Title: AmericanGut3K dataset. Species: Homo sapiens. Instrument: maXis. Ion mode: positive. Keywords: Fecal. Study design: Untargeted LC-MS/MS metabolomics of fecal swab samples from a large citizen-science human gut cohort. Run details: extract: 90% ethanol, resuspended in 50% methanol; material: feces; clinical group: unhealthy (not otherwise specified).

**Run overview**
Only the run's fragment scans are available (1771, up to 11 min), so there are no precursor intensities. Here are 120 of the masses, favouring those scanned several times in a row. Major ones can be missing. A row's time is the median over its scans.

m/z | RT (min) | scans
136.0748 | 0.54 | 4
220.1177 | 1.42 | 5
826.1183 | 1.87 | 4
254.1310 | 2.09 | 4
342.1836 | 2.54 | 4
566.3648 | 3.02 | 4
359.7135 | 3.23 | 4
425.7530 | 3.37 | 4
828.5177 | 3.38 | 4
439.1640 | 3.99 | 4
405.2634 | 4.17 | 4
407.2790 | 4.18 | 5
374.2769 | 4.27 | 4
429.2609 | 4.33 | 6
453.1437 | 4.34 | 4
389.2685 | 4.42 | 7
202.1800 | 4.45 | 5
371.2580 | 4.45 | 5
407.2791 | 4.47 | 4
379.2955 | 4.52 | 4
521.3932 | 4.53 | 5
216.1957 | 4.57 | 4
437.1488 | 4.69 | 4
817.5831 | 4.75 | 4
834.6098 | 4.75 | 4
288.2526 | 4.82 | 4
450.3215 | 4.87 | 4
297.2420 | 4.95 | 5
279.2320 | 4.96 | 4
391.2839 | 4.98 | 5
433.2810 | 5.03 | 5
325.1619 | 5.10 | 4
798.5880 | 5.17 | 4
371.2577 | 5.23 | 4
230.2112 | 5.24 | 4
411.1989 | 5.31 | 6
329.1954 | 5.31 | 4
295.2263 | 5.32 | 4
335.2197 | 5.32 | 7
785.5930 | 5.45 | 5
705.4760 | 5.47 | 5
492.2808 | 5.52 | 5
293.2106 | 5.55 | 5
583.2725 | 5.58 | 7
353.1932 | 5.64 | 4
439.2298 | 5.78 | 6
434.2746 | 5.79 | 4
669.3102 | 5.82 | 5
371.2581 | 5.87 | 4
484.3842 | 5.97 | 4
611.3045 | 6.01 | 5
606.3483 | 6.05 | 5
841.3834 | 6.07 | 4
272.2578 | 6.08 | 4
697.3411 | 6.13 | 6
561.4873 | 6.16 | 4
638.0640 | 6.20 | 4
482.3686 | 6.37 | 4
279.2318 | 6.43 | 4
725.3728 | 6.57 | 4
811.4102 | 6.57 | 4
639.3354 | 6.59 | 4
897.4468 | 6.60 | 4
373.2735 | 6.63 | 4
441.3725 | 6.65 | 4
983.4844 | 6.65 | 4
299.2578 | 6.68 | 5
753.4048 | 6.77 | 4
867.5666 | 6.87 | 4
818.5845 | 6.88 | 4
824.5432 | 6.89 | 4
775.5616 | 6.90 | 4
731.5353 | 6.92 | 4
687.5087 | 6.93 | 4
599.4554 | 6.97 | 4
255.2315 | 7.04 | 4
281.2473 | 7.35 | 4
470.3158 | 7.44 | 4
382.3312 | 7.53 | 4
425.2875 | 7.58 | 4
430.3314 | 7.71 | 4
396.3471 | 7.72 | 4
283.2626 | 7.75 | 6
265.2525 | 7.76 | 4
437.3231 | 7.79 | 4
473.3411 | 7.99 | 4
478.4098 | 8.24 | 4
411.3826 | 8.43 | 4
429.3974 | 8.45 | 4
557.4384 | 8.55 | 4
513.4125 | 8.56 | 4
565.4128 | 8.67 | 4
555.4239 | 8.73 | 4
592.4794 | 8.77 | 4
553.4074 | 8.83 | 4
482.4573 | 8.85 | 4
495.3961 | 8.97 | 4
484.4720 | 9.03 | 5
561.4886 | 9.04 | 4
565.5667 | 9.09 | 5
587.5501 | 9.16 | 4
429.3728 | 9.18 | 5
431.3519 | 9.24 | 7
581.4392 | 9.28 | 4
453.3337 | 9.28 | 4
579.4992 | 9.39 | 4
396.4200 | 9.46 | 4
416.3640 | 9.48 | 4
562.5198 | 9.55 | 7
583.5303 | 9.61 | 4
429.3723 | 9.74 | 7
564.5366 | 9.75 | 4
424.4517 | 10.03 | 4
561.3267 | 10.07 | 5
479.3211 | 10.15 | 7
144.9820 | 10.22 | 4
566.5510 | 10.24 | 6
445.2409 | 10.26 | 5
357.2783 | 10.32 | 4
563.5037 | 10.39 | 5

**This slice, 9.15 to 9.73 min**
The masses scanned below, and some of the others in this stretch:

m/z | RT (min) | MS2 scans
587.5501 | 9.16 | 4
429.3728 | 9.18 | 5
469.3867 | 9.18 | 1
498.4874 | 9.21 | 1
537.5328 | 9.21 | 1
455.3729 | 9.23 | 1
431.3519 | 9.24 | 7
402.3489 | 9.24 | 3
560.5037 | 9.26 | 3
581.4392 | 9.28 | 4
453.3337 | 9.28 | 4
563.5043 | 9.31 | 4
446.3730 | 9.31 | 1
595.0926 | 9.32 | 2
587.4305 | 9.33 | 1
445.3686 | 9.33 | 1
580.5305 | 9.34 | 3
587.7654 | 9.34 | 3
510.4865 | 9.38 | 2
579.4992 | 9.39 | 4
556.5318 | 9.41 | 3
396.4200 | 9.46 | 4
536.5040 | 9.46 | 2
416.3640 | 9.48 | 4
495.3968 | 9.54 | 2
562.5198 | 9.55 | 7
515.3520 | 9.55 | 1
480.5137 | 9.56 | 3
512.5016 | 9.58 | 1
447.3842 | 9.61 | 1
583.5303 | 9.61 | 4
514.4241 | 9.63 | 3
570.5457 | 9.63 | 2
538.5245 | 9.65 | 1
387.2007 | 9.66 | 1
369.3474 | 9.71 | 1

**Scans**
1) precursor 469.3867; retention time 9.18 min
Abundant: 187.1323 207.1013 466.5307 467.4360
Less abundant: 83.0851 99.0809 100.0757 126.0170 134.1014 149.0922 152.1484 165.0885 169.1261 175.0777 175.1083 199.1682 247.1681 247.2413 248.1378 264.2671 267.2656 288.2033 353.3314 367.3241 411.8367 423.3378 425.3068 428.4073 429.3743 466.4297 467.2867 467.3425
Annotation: Low-mass fragments fit 100.0757 C5H10NO+, 99.0809 C6H11O+, 83.0851 C6H11+.

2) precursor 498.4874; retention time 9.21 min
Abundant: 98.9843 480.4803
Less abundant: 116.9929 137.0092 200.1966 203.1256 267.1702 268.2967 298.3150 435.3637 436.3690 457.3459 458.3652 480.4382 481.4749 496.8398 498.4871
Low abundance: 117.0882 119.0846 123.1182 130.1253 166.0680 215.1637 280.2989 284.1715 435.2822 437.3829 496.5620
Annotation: Tentative composition C31H64NO3+. Much of the strong signal is not assigned to this ion.

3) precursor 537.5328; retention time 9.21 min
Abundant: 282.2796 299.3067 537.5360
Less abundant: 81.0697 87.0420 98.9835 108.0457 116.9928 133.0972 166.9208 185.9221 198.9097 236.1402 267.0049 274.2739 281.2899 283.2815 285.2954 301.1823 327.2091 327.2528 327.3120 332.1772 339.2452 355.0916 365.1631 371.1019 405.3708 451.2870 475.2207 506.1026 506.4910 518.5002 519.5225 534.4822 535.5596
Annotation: Tentatively N-[2-(hexadecanoylamino)ethyl]hexadecanamide, CCCCCCCCCCCCCCCC(=O)NCCNC(=O)CCCCCCCCCCCCCCC or a related isomer (C34H68N2O2, [M+H]+). This scan alone may not settle the call. (p = 0.67).
Assigned peaks:
- 537.5360 C34H69N2O2+ precursor
- 519.5225 C34H67N2O+ (loss of H2O)
- 506.4910 C33H64NO2+ (loss of CH5N)
- 282.2796 C18H36NO+
- 274.2739 C16H36NO2+
- 133.0972 C5H13N2O2+
- 81.0697 C6H9+

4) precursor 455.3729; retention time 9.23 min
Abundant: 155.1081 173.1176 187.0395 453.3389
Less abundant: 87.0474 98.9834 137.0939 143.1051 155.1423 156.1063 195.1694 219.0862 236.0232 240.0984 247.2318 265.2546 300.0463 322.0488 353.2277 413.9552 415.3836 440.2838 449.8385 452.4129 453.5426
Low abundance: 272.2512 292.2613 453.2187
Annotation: Tentative composition C27H51O5+.
Assigned peaks:
- 173.1176 C9H17O3+
- 155.1423 C10H19O+

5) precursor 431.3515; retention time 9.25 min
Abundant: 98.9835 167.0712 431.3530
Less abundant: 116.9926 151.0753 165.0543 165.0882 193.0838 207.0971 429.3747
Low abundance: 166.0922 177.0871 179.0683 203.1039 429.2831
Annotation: Ion formula C28H47O3+; adduct and structure open. This scan alone may not settle the call.

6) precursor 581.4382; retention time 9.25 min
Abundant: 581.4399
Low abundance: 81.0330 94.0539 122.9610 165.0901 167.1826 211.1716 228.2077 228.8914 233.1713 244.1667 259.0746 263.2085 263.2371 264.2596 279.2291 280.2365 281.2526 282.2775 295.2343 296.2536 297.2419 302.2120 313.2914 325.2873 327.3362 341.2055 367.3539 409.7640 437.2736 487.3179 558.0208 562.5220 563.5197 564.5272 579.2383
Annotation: Tentative composition C32H62NaO7+. This scan alone may not settle the call.

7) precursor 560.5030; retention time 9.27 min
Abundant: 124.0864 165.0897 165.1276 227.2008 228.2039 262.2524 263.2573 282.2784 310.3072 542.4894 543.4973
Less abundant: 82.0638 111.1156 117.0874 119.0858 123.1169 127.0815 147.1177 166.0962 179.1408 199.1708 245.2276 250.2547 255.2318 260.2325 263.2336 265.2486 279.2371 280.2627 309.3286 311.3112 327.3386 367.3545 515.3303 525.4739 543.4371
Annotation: Ion C36H66NO3+, likely [M+H]+ of C36H65NO3; structure open. (p = 0.83).
Assigned peaks:
- 543.4973 C36H65NO2+•
- 542.4894 C36H64NO2+ (loss of H2O)
- 367.3545 C24H47O2+
- 282.2784 C18H36NO+
- 280.2627 C18H34NO+
- 262.2524 C18H32N+
- 255.2318 C16H31O2+
- 227.2008 C14H27O2+
- 165.1276 C11H17O+
- 165.0897 C10H13O2+
- 123.1169 C9H15+
- 119.0858 C9H11+
- 111.1156 C8H15+

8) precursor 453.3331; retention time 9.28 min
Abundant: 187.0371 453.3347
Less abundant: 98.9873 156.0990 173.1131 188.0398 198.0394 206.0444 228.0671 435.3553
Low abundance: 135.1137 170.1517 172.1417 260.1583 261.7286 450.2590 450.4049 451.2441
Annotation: Tentative composition C23H50O6P+. This scan alone may not settle the call.

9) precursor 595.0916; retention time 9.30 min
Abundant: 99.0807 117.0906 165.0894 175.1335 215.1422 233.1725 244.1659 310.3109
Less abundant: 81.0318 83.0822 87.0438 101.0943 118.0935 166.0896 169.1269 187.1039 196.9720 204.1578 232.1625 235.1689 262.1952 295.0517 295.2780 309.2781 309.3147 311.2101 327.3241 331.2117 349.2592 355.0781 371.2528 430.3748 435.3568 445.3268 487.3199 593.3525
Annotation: Low-mass fragments fit 117.0906 C6H13O2+, 99.0807 C6H11O+, 87.0438 C4H7O2+.

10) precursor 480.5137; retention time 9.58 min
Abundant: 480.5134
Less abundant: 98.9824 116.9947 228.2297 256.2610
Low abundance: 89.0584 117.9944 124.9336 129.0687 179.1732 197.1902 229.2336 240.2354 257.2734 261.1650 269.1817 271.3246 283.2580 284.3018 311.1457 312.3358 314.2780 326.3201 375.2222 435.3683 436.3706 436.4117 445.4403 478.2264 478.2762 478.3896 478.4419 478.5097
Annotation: Tentative composition C32H66NO+. This scan alone may not settle the call.

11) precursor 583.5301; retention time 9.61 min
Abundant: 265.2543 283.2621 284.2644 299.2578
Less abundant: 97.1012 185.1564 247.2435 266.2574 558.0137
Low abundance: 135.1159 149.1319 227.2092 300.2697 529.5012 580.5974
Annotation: Ion C36H71O5+, likely [M+H]+ of C36H70O5; structure open. (p = 0.74). Likely class: Fatty Acyls. This scan alone may not settle the call.
Possible structures for C36H70O5 [M+H]+ (probability):
- 24% 12-(7-hydroxyoctadecanoyloxy)octadecanoic acid, CCCCCCCCCCCC(O)CCCCCC(=O)OC(CCCCCC)CCCCCCCCCCC(=O)O
- 14% 12-(12-hydroxyoctadecanoyloxy)octadecanoic acid, CCCCCCC(O)CCCCCCCCCCC(=O)OC(CCCCCC)CCCCCCCCCCC(=O)O
- 3% 4-(12-hydroxyoctadecanoyloxy)octadecanoic acid, CCCCCCCCCCCCCCC(CCC(=O)O)OC(=O)CCCCCCCCCCC(O)CCCCCC
- 59% none of these
Assigned peaks:
- 299.2578 C18H35O3+
- 283.2621 C18H35O2+
- 149.1319 C11H17+
- 135.1159 C10H15+
- 97.1012 C7H13+

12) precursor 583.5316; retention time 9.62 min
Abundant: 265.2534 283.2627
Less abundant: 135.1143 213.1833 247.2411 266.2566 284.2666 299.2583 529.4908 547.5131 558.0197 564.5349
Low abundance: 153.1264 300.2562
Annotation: Ion formula C36H71O5+; adduct and structure open. This scan alone may not settle the call. (p = 0.92).
Assigned peaks:
- 299.2583 C18H35O3+
- 283.2627 C18H35O2+
- 247.2411 C18H31+
- 213.1833 C13H25O2+
- 153.1264 C10H17O+

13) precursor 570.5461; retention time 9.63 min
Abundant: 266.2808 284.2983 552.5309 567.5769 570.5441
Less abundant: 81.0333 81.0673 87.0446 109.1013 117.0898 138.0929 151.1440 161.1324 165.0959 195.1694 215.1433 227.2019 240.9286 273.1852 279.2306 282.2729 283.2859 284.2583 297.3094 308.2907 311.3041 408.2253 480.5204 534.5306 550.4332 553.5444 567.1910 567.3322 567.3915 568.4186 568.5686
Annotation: Ion C35H72NO4+, likely [M+H]+ of C35H71NO4; structure open.

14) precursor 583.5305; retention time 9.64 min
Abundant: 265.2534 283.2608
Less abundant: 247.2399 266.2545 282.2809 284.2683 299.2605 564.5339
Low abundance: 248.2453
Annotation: Ion formula C36H71O5+; adduct and structure open. This scan alone may not settle the call.

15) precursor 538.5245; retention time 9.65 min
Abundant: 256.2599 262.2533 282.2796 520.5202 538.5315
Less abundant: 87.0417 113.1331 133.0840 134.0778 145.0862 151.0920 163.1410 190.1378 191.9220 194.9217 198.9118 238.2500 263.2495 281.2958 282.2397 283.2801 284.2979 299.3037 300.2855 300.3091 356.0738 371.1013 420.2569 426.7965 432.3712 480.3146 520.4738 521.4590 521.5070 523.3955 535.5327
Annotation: Low-mass fragments fit 145.0862 C7H13O3+.

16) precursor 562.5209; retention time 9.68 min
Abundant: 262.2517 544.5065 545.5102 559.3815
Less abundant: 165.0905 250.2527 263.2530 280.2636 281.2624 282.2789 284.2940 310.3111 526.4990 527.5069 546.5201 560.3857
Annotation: Ion C36H68NO3+, likely [M+H]+ of C36H67NO3; structure open. This scan alone may not settle the call. (p = 0.92).
Assigned peaks:
- 544.5065 C36H66NO2+ (loss of H2O)
- 526.4990 C36H64NO+ (loss of 2 H2O)
- 284.2940 C18H38NO+
- 282.2789 C18H36NO+
- 280.2636 C18H34NO+
- 262.2517 C18H32N+
- 250.2527 C17H32N+
- 165.0905 C10H13O2+

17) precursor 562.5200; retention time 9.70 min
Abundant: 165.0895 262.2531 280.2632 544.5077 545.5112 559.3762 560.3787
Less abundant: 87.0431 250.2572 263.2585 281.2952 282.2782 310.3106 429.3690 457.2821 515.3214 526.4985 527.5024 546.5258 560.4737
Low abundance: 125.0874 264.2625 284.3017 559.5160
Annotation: Ion C36H68NO3+, likely [M+H]+ of C36H67NO3; structure open. (p = 0.99). Likely class: Sphingolipids.
Assigned peaks:
- 544.5077 C36H66NO2+ (loss of H2O)
- 526.4985 C36H64NO+ (loss of 2 H2O)
- 310.3106 C20H40NO+
- 282.2782 C18H36NO+
- 280.2632 C18H34NO+
- 262.2531 C18H32N+
- 87.0431 C4H7O2+

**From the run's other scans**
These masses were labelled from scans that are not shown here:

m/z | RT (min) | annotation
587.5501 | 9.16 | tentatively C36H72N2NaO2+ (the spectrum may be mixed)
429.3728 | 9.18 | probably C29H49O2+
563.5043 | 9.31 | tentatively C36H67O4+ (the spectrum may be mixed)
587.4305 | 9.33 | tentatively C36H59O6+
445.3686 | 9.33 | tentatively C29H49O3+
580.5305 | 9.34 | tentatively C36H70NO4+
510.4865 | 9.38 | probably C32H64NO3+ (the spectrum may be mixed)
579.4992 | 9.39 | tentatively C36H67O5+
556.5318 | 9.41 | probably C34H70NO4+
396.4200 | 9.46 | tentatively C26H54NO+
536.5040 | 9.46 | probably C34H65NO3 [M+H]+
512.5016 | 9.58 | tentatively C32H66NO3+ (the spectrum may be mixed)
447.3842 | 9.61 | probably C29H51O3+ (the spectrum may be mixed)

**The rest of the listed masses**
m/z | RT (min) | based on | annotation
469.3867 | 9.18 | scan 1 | no label
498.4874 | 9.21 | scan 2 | tentatively C31H64NO3+ (the spectrum may be mixed)
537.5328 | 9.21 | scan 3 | tentatively N-[2-(hexadecanoylamino)ethyl]hexadecanamide or an isomer, C34H68N2O2 [M+H]+, usually a lab contaminant
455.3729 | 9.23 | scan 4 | tentatively C27H51O5+
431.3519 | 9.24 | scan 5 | probably C28H47O3+
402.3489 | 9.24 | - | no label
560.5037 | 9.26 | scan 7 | probably C36H65NO3 [M+H]+
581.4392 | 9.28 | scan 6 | tentatively C32H62NaO7+
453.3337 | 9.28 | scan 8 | tentatively C23H50O6P+
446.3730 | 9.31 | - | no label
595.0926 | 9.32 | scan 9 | no label
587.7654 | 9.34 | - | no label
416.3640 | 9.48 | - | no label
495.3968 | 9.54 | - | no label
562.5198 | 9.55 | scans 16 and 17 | probably C36H67NO3 [M+H]+
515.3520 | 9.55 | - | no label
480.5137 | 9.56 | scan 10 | tentatively C32H66NO+
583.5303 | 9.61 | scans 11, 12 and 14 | probably C36H70O5 [M+H]+
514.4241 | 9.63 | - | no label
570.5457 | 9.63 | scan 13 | probably C35H71NO4 [M+H]+
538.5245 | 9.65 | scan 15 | no label
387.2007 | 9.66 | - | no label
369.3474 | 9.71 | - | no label